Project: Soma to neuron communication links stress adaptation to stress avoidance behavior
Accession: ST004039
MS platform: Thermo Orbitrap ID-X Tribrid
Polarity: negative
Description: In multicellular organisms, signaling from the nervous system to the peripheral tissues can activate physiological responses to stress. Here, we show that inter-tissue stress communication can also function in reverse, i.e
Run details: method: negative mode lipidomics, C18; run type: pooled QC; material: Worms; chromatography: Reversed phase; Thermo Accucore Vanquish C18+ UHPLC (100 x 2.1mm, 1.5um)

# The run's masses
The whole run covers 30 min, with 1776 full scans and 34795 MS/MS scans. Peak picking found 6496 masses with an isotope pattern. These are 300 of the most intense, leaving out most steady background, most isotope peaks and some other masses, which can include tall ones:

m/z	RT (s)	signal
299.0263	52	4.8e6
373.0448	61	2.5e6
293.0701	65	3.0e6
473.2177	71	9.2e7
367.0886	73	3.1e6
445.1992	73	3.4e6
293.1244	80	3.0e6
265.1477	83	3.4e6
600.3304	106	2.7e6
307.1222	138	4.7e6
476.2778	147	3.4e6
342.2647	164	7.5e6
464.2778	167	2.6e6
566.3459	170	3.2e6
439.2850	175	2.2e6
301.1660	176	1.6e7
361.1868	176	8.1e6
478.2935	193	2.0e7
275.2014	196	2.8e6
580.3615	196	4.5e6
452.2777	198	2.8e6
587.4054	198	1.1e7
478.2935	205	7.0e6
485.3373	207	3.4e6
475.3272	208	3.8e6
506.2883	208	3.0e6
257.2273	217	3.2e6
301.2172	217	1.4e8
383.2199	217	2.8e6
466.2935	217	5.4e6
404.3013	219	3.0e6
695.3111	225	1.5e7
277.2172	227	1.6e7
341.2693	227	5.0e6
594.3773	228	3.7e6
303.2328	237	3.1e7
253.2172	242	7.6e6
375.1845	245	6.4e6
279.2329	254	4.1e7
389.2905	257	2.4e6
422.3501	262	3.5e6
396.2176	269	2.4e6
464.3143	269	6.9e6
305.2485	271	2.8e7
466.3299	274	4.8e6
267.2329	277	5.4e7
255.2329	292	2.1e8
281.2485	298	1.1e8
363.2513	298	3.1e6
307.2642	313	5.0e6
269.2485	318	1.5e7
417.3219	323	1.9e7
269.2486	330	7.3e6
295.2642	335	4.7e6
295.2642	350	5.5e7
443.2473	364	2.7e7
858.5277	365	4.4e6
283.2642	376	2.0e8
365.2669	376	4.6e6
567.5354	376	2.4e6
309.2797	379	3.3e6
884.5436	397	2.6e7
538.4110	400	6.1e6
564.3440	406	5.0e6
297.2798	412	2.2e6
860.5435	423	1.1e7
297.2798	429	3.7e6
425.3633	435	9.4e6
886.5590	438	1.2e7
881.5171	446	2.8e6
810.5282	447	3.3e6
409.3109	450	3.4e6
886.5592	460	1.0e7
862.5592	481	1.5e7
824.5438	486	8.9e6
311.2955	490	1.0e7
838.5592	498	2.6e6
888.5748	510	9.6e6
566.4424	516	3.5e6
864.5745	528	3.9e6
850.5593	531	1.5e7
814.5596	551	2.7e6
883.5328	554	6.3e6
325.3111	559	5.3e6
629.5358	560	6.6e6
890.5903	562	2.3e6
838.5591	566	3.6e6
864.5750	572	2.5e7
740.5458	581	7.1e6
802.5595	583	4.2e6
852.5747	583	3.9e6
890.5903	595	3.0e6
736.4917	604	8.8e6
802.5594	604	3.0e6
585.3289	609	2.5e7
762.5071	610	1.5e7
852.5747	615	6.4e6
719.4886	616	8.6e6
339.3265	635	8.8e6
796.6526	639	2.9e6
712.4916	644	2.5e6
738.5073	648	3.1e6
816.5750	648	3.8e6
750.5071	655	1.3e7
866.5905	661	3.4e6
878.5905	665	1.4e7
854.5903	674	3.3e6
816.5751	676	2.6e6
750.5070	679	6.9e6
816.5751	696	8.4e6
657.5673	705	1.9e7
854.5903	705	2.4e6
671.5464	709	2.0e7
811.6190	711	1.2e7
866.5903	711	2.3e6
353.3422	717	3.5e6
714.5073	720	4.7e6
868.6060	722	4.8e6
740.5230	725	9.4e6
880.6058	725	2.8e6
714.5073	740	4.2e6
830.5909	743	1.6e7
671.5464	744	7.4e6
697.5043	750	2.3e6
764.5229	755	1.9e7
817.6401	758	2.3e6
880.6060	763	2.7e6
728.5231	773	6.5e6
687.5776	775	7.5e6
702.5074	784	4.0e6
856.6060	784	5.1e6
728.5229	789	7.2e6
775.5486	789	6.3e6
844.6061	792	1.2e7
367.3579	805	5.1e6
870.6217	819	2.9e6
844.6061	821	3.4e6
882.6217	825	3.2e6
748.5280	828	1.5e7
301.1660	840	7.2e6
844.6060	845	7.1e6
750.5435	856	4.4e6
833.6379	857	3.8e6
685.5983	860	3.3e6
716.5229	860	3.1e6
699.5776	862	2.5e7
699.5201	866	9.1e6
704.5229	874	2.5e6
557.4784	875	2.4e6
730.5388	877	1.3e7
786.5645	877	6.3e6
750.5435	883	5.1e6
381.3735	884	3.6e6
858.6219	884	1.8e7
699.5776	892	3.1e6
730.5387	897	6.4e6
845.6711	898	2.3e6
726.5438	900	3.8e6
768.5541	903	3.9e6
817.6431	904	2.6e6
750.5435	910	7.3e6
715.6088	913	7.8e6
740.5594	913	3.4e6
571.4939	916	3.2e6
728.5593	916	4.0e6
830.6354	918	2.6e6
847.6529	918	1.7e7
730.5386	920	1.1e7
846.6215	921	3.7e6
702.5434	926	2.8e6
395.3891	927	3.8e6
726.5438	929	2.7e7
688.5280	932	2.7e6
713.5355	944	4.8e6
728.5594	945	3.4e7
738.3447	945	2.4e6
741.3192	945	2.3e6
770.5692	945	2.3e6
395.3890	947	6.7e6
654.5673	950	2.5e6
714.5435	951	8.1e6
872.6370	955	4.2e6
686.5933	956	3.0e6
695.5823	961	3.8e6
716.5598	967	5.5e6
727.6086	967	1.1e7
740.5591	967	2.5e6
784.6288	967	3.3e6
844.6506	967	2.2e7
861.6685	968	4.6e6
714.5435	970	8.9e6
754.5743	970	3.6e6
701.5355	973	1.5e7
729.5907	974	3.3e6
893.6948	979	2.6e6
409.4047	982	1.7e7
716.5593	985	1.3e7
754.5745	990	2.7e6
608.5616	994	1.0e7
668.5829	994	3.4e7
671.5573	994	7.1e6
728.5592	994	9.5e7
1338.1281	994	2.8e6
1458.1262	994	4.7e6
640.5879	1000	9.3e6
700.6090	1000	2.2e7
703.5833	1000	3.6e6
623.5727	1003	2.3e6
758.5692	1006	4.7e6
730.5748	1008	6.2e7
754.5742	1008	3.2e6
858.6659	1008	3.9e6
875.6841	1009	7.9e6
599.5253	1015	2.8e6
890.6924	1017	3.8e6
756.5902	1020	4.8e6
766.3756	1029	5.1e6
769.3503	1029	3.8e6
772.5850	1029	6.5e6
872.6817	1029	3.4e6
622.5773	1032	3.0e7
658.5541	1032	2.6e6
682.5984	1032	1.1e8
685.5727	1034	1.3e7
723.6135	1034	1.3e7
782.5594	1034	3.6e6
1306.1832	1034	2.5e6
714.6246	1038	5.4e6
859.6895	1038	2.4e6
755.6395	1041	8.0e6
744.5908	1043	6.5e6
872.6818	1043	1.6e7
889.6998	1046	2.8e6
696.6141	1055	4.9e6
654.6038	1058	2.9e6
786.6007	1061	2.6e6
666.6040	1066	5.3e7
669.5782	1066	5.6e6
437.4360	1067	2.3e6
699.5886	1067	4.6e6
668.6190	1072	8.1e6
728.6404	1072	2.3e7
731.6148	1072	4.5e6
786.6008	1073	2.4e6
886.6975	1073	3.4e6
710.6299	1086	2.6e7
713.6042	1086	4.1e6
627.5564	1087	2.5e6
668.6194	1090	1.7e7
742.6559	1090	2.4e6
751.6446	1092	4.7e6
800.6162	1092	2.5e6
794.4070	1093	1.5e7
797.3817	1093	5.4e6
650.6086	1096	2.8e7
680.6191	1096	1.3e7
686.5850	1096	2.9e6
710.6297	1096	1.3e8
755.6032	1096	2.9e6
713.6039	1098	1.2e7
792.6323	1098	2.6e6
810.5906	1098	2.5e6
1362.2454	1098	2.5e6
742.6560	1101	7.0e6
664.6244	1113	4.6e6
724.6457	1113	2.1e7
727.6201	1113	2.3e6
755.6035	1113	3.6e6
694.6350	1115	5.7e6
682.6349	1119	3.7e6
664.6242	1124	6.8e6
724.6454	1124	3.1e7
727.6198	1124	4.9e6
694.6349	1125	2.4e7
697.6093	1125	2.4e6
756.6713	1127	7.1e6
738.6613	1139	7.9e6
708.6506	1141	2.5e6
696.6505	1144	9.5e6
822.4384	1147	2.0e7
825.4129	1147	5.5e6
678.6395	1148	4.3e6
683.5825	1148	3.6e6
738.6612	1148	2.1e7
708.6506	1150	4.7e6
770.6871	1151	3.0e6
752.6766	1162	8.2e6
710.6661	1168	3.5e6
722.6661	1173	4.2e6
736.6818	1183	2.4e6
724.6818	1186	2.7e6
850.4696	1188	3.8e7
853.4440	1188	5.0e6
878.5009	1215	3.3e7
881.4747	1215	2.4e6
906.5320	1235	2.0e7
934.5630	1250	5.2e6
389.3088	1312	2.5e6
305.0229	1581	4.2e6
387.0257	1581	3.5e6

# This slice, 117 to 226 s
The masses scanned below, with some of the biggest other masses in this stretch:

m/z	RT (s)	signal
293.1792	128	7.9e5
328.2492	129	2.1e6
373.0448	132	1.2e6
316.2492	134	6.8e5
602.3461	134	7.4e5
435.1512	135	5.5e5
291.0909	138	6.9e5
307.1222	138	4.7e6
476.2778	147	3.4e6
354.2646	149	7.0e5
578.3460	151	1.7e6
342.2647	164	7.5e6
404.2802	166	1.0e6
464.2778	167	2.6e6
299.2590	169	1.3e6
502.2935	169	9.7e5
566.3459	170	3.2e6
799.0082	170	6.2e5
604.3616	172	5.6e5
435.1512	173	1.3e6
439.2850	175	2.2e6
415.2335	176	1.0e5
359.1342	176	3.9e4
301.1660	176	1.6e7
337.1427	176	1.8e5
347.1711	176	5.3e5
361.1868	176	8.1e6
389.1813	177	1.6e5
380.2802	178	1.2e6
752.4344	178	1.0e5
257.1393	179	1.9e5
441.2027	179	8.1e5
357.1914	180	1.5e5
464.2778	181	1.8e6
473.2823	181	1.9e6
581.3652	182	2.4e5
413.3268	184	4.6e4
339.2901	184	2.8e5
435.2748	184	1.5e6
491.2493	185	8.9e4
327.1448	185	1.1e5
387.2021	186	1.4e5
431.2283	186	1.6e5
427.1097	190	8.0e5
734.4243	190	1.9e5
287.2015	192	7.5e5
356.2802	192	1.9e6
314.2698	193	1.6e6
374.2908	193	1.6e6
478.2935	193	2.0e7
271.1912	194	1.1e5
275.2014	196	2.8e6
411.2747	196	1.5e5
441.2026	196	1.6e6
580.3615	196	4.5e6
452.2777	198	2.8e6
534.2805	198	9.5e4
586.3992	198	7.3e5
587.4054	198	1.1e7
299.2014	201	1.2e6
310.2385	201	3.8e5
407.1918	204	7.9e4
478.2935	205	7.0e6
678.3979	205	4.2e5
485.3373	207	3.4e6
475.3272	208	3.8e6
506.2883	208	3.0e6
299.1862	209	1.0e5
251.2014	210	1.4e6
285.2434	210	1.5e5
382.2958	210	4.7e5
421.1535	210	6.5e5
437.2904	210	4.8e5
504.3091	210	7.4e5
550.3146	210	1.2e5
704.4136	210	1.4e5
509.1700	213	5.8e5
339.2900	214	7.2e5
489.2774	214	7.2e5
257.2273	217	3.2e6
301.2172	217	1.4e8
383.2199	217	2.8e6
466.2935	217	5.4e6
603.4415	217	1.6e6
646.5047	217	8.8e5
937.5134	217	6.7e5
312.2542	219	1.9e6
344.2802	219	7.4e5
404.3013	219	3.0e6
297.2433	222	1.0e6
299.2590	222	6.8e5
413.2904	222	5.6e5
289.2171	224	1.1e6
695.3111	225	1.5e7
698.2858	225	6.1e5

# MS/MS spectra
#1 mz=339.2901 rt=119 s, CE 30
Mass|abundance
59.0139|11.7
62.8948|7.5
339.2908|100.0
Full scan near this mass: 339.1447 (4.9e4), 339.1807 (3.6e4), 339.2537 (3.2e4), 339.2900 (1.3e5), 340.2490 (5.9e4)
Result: Composition C21H39O3-; not identified further. This scan alone may not settle the call. Estimated probability 0.97. The spectrum may be mixed.
Peaks: 59.0139 C2H3O2- | 339.2908 precursor

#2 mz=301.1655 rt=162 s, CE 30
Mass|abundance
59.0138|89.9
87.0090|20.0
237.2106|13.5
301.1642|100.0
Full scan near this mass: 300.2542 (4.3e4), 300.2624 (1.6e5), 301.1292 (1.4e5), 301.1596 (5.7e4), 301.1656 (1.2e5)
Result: Composition C15H25O6-; not identified further. Estimated probability 0.93.
Peaks: 59.0138 C2H3O2- | 87.0090 C3H3O3- | 301.1642 precursor

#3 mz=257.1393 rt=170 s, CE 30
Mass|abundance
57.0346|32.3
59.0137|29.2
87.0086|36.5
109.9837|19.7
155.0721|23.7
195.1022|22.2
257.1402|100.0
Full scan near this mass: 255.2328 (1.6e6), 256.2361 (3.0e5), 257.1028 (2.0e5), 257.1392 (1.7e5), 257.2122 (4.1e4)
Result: Composition C13H21O5-; not identified further. Estimated probability 0.98.
Peaks: 57.0346 C3H5O- | 59.0137 C2H3O2- (loss of C11H18O3) | 87.0086 C3H3O3- (loss of C10H18O2) | 155.0721 C8H11O3- (loss of C5H10O2) | 195.1022 C11H15O3- (loss of C2H6O2) | 257.1402 precursor

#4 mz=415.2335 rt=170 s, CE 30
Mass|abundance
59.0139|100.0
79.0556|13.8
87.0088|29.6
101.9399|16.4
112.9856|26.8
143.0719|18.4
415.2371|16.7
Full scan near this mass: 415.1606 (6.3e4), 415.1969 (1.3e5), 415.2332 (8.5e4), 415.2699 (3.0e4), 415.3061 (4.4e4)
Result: Composition C21H35O8-; not identified further. Estimated probability 0.98.
Peaks: 59.0139 C2H3O2- | 79.0556 C6H7- | 87.0088 C3H3O3- | 143.0719 C7H11O3- | 415.2371 precursor

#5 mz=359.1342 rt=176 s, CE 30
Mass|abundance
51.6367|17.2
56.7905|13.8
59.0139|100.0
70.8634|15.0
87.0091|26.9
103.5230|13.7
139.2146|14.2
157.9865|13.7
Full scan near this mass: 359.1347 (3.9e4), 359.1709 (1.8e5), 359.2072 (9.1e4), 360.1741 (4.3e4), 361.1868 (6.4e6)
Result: Composition C16H23O9-; not identified further. Estimated probability 0.97. The spectrum may be mixed.
Peaks: 59.0139 C2H3O2- | 87.0091 C3H3O3-

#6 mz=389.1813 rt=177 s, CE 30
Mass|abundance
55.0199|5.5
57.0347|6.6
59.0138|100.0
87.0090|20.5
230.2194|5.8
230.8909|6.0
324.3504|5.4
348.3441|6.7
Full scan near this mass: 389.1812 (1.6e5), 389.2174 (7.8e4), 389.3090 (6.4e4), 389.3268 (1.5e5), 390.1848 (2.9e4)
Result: Composition C18H29O9-; not identified further. Estimated probability 0.99.
Peaks: 55.0199 C3H3O- | 57.0347 C3H5O- | 59.0138 C2H3O2- | 87.0090 C3H3O3-

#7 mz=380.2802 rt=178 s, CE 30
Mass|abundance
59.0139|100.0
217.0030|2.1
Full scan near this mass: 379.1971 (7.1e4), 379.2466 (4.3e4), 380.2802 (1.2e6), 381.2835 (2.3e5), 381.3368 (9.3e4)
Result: Composition C22H38NO4-; not identified further. Estimated probability 0.98.
Peaks: 59.0139 C2H3O2-

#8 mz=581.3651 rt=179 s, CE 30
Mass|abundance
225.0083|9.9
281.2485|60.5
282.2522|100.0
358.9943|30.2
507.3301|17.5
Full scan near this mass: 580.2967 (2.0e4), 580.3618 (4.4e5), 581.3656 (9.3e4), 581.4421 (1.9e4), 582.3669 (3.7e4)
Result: Composition C28H55NO9P-; not identified further. What was isolated is the M+1 isotope of that ion.

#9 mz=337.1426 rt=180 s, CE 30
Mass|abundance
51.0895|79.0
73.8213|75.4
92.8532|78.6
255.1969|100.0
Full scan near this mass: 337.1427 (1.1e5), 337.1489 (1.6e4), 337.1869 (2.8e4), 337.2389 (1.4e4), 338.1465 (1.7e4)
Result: This mass peaks at the same time as that of scan 2, and together they fit one molecule, C15H26O6, as [M-H]- there and [M+Cl]- here. The ion is then C15H26ClO6-.

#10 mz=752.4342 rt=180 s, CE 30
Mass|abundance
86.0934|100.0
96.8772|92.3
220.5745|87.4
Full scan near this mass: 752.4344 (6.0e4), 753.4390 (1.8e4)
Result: Ion formula probably C36H67NO13P-. Another ion of the same compound would help confirm this. Some main peaks are unassigned, so the spectrum may be mixed.

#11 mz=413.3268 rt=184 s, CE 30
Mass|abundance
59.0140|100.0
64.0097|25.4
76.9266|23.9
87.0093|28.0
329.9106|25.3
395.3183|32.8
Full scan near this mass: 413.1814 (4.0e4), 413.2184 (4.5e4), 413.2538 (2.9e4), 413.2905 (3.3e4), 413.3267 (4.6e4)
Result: Composition C24H45O5-; not identified further. Estimated probability 0.98.
Peaks: 59.0140 C2H3O2- | 87.0093 C3H3O3-

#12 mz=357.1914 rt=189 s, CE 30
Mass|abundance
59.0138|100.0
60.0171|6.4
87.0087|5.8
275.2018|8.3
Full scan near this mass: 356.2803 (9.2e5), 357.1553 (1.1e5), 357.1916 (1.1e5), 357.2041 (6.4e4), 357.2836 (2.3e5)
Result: Composition C18H29O7-; not identified further. Estimated probability 0.99.
Peaks: 59.0138 C2H3O2- | 87.0087 C3H3O3-

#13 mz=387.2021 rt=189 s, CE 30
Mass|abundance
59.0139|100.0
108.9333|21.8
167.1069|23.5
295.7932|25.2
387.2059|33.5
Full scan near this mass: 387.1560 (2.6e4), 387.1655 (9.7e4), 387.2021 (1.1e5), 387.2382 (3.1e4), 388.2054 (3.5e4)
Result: Composition C19H31O8-; not identified further. Estimated probability 0.90.
Peaks: 59.0139 C2H3O2- | 167.1069 C10H15O2- | 387.2059 precursor

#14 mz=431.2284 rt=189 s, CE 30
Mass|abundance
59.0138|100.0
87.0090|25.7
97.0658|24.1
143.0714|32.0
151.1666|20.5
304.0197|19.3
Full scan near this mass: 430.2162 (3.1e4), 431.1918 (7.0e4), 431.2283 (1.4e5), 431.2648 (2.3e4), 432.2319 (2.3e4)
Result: Ion formula probably C21H35O9-. Estimated probability 0.85.
Peaks: 59.0138 C2H3O2- | 87.0090 C3H3O3- | 97.0658 C6H9O- | 143.0714 C7H11O3-

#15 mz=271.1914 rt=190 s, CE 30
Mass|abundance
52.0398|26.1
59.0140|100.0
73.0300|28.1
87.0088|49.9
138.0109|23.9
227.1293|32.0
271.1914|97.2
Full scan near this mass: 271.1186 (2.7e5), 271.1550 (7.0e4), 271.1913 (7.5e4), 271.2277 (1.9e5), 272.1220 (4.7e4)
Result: Composition C15H27O4-; not identified further. Estimated probability 1.00.
Peaks: 59.0140 C2H3O2- | 73.0300 C3H5O2- (loss of C12H22O2) | 87.0088 C3H3O3- (loss of C12H24O) | 227.1293 C12H19O4- (loss of C3H8) | 271.1914 precursor

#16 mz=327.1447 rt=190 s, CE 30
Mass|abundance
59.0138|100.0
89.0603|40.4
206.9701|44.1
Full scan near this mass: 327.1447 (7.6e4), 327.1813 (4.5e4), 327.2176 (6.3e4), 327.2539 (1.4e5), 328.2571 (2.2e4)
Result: Composition C16H23O7-; not identified further. Estimated probability 0.94.
Peaks: 59.0138 C2H3O2- | 89.0603 C4H9O2-

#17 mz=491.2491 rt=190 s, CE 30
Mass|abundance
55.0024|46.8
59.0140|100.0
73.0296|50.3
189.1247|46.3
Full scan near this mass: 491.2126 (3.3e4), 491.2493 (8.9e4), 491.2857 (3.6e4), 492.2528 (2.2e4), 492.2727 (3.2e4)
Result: Composition C23H39O11-; not identified further. Estimated probability 0.92.
Peaks: 59.0140 C2H3O2- | 73.0296 C3H5O2-

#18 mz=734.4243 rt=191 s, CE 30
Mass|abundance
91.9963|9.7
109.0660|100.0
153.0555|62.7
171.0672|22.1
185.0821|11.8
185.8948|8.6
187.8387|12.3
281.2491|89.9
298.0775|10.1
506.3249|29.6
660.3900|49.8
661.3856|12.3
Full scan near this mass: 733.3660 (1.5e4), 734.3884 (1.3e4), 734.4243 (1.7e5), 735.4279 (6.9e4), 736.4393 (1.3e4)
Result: Composition C36H65NO12P-; not identified further. Estimated probability 0.97.
Peaks: 109.0660 C7H9O- | 153.0555 C8H9O3- | 171.0672 C8H11O4- | 185.0821 C9H13O4- | 281.2491 C18H33O2- | 506.3249 C25H49NO7P- | 660.3900 C33H59NO10P- (loss of C3H6O2)

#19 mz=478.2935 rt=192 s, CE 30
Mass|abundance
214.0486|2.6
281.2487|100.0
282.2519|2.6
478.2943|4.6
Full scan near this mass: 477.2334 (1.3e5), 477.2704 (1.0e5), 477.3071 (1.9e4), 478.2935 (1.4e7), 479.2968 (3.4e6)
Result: Composition C23H45NO7P-; not identified further. Estimated probability 1.00. Likely class: Glycerophospholipids. Possibly formed in the source.
Peaks: 281.2487 C18H33O2- (loss of C5H12NO5P) | 478.2943 precursor

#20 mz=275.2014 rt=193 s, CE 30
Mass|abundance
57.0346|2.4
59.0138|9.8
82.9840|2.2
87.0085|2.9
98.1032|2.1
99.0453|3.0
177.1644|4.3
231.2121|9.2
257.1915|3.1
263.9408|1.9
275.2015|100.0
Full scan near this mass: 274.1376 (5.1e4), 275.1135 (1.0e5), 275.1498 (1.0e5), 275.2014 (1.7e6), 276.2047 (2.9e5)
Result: Composition C18H27O2-; not identified further. Estimated probability 1.00. Likely class: Fatty Acyls.
Peaks: 57.0346 C3H5O- | 59.0138 C2H3O2- | 99.0453 C5H7O2- (loss of C13H20) | 177.1644 C13H21- (loss of C5H6O2) | 231.2121 C17H27- (loss of CO2) | 257.1915 C18H25O- (loss of H2O) | 275.2015 precursor

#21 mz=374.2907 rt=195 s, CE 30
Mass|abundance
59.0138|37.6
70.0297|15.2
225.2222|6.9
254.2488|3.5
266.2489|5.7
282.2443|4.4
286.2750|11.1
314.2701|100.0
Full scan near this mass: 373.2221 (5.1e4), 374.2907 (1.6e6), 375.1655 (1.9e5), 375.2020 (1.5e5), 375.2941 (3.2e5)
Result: Composition C20H40NO5-; not identified further. Estimated probability 1.00. Likely class: Carboxylic acids and derivatives.
Peaks: 59.0138 C2H3O2- | 70.0297 C3H4NO- | 225.2222 C15H29O- (loss of C5H11NO4) | 266.2489 C17H32NO- (loss of C3H8O4) | 282.2443 C17H32NO2- (loss of C3H8O3) | 286.2750 C17H36NO2- (loss of C3H4O3) | 314.2701 C18H36NO3- (loss of C2H4O2)

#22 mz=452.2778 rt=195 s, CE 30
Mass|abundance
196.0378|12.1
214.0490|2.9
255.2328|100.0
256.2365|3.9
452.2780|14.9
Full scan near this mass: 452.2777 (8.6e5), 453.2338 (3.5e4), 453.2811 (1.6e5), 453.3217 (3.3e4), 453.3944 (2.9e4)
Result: lysophosphatidylethanolamine; LPE 16:0; C21H44NO7P; [M-H]-.
Peaks: 196.0378 C5H11NO5P- | 255.2328 C16H31O2- (loss of C5H12NO5P) | 452.2780 precursor

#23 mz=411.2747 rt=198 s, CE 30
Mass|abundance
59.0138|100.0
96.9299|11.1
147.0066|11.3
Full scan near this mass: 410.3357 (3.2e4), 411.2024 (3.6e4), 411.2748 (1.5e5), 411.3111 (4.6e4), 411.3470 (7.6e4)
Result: Composition C23H39O6-; not identified further. Estimated probability 0.90.
Peaks: 59.0138 C2H3O2-

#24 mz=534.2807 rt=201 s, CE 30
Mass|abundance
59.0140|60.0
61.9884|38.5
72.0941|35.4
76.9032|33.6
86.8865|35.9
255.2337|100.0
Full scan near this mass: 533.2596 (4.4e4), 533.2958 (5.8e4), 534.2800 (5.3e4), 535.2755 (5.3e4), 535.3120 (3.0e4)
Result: Elutes with scan 22, and the two masses fit one molecule, C21H44NO7P, as [M-H]- there and [M-H+CH3COONa]- here. So this ion is probably C23H46NNaO9P-.
Peaks: 59.0140 C2H3O2- | 255.2337 C16H31O2-

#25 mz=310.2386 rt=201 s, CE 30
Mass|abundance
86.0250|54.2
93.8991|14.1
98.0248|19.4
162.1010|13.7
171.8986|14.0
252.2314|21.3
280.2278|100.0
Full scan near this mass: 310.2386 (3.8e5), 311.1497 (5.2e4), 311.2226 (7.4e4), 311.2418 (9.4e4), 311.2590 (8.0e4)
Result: Likely formula C18H33NO3 ([M-H]-, ion C18H32NO3-). Estimated probability 0.95.
Peaks: 86.0250 C3H4NO2- | 98.0248 C4H4NO2- | 280.2278 C17H30NO2- (loss of CH2O)
Candidates for C18H33NO3 [M-H]-, with the chance of each: CCCCCCCCCCCCC=CC1OC(=O)NC1CO (in silico): 8% | C14-homoserine lactone, CCCCCCCCCCCCCC(=O)NC1CCOC1=O: 4% | none of these: 88%

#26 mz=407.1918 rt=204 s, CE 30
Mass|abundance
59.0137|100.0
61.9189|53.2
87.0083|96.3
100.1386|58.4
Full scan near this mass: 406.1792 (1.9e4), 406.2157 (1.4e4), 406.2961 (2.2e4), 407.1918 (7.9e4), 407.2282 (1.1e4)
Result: Composition C18H31O10-; not identified further. Estimated probability 0.93.
Peaks: 59.0137 C2H3O2- | 87.0083 C3H3O3-

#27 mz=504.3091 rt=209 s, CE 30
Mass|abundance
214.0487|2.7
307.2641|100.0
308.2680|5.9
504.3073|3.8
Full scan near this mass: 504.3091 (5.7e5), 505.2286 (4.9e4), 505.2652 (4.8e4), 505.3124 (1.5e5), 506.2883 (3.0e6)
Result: Fragments are those of a lysophosphatidylethanolamine. Mass fits LPE 20:2, C25H48NO7P, as [M-H]-.
Peaks: 307.2641 C20H35O2- (loss of C5H12NO5P) | 504.3073 precursor

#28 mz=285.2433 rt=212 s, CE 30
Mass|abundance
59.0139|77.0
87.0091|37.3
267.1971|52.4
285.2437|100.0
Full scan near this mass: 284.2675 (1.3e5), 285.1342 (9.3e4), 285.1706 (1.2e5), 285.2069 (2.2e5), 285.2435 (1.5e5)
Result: Ion formula probably C17H33O3-. This scan alone may not settle the call. Estimated probability 0.89. The spectrum may be mixed.
Peaks: 59.0139 C2H3O2- | 87.0091 C3H3O3- (loss of C14H30) | 285.2437 precursor

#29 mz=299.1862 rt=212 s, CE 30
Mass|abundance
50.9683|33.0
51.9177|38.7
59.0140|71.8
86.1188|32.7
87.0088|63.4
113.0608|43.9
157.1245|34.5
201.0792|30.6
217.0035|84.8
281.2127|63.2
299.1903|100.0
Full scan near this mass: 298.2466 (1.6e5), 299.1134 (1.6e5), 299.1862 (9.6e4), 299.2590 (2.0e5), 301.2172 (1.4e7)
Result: Composition C16H27O5-; not identified further. This scan alone may not settle the call. The spectrum may be mixed.

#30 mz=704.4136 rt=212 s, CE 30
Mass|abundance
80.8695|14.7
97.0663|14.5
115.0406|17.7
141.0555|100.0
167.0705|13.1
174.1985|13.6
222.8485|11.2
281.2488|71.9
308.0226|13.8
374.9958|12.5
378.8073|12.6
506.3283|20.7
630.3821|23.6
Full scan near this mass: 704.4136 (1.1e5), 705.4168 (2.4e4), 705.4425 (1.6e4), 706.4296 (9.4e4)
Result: Ion formula probably C35H63NO11P-.
Peaks: 97.0663 C6H9O- | 115.0406 C5H7O3- | 141.0555 C7H9O3- | 167.0705 C9H11O3- | 281.2488 C18H33O2- | 506.3283 C32H44NO4-

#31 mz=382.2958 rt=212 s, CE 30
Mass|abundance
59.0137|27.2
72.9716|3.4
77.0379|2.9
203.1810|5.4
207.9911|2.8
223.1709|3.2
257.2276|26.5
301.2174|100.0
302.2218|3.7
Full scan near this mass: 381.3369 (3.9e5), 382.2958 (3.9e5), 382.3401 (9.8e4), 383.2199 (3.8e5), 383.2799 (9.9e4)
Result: Composition C22H40NO4-; not identified further. This scan alone may not settle the call. Estimated probability 0.95.
Peaks: 59.0137 C2H3O2- | 203.1810 C15H23- (loss of C7H17NO4) | 257.2276 C19H29- | 301.2174 C20H29O2-

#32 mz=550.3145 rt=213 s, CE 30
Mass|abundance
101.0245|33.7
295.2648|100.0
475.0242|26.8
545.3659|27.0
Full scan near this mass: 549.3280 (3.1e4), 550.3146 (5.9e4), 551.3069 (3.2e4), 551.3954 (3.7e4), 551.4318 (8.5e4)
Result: Comes out with scan 27, and together they fit one molecule, C25H48NO7P, as [M-H]- there and [M+HCOO]- here. So this ion is probably C26H49NO9P-.
Peaks: 101.0245 C4H5O3- | 295.2648 C19H35O2-

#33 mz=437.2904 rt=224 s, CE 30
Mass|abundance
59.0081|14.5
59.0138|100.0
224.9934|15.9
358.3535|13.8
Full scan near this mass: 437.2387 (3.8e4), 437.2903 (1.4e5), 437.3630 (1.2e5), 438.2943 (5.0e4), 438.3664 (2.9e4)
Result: Ion formula probably C25H41O6-. Estimated probability 0.84. The spectrum may be mixed.
Peaks: 59.0138 C2H3O2-

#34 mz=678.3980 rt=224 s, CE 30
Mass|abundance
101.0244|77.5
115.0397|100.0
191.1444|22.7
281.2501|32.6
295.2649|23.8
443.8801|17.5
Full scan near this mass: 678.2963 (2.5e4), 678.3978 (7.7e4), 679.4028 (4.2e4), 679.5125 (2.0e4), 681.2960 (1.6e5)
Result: Ion formula probably C33H61NO11P-. This scan alone may not settle the call. Estimated probability 0.69.
Peaks: 101.0244 C4H5O3- | 115.0397 C5H7O3- | 191.1444 C13H19O- | 295.2649 C19H35O2-

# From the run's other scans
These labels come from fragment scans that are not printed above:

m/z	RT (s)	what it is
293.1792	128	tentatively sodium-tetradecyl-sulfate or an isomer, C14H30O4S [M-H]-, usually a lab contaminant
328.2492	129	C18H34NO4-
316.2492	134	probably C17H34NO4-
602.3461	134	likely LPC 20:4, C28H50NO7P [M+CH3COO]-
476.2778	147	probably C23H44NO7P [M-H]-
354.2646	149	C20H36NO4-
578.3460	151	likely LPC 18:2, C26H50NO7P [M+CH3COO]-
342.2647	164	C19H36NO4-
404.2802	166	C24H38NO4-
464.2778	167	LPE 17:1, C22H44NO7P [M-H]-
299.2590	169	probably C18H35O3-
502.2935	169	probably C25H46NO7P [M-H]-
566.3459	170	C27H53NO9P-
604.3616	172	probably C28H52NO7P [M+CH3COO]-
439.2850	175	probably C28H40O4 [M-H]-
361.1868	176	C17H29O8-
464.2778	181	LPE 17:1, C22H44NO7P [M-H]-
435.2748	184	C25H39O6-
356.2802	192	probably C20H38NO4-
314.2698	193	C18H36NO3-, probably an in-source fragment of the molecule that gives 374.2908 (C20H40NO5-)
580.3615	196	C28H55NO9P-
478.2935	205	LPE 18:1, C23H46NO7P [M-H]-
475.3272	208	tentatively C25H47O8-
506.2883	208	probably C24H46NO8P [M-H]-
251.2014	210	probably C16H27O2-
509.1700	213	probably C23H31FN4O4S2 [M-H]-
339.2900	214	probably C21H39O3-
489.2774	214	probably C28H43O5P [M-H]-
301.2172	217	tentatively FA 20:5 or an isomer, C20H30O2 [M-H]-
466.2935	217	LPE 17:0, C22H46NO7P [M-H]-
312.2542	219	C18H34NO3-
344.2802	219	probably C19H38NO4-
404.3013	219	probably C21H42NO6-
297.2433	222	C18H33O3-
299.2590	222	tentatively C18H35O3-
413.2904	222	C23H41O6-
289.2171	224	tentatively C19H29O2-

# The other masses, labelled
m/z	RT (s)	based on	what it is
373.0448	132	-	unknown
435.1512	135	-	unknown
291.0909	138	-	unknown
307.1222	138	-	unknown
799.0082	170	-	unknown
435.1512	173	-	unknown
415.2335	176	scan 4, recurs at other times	C21H35O8- (perhaps background, or a peak's tail)
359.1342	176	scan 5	C16H23O9- (the spectrum may be mixed)
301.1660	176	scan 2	C15H25O6-, which with 347.1711 and 337.1427 fits [M-H]- of C15H26O6
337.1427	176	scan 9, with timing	probably [M+Cl]- of the molecule that gives 301.1660 (C15H26O6)
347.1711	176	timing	probably [M+HCOO]- of the molecule that gives 301.1660 (C15H26O6)
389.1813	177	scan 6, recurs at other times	C18H29O9- (perhaps background, or a peak's tail)
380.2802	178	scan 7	C22H38NO4-
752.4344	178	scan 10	tentatively C36H67NO13P- (the spectrum may be mixed)
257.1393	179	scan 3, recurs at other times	C13H21O5- (perhaps background, or a peak's tail)
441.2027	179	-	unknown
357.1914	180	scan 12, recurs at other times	C18H29O7- (perhaps background, or a peak's tail)
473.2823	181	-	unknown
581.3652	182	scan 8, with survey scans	probably an isotope peak of 580.3616
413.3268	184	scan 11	C24H45O5-
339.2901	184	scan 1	probably C21H39O3- (the spectrum may be mixed)
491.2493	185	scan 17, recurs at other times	C23H39O11- (perhaps background, or a peak's tail)
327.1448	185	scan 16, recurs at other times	C16H23O7- (perhaps background, or a peak's tail)
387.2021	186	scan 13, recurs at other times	C19H31O8- (perhaps background, or a peak's tail)
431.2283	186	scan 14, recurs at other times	tentatively C21H35O9- (perhaps background, or a peak's tail)
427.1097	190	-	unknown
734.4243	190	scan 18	C36H65NO12P-
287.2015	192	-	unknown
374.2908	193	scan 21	C20H40NO5-
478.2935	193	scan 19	C23H45NO7P-
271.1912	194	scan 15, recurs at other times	C15H27O4- (perhaps background, or a peak's tail)
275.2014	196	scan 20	C18H27O2-
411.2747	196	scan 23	C23H39O6-
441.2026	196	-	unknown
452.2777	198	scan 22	LPE 16:0, C21H44NO7P [M-H]-
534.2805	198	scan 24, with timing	probably [M-H+CH3COONa]- of the molecule that gives 452.2777 (LPE 16:0)
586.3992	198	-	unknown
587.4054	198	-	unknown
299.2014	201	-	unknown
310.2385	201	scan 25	probably C18H33NO3 [M-H]-
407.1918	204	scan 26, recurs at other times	C18H31O10- (perhaps background, or a peak's tail)
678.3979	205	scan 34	tentatively C33H61NO11P-
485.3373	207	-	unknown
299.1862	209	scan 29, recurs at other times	probably C16H27O5- (the spectrum may be mixed) (perhaps background, or a peak's tail)
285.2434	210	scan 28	tentatively C17H33O3- (the spectrum may be mixed)
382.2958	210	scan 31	probably C22H40NO4-
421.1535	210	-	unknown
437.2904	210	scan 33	tentatively C25H41O6- (the spectrum may be mixed)
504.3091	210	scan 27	LPE 20:2, C25H48NO7P [M-H]-
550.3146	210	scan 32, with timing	probably [M+HCOO]- of the molecule that gives 504.3091 (LPE 20:2)
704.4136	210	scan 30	tentatively C35H63NO11P-
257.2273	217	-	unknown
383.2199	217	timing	probably [M-H+CH3COONa]- of the molecule that gives 301.2172 (tentatively FA 20:5 or an isomer)
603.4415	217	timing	probably [2M-H]- of the molecule that gives 301.2172 (tentatively FA 20:5 or an isomer)
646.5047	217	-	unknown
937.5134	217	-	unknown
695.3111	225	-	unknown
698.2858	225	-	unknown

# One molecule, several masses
- At 176 s, 3 masses probably come from one molecule, C15H26O6: 301.1660 [M-H]-, 347.1711 [M+HCOO]- and 337.1427 [M+Cl]-.
- At 198 s, 2 masses probably come from one molecule, LPE 16:0 (C21H44NO7P): 452.2777 [M-H]- and 534.2805 [M-H+CH3COONa]-.
- At 210 s, 2 masses probably come from one molecule, LPE 20:2 (C25H48NO7P): 504.3091 [M-H]- and 550.3146 [M+HCOO]-.
- At 217 s, 3 masses probably come from one molecule, tentatively FA 20:5 or an isomer (C20H30O2): 301.2172 [M-H]-, 383.2199 [M-H+CH3COONa]- and 603.4415 [2M-H]-.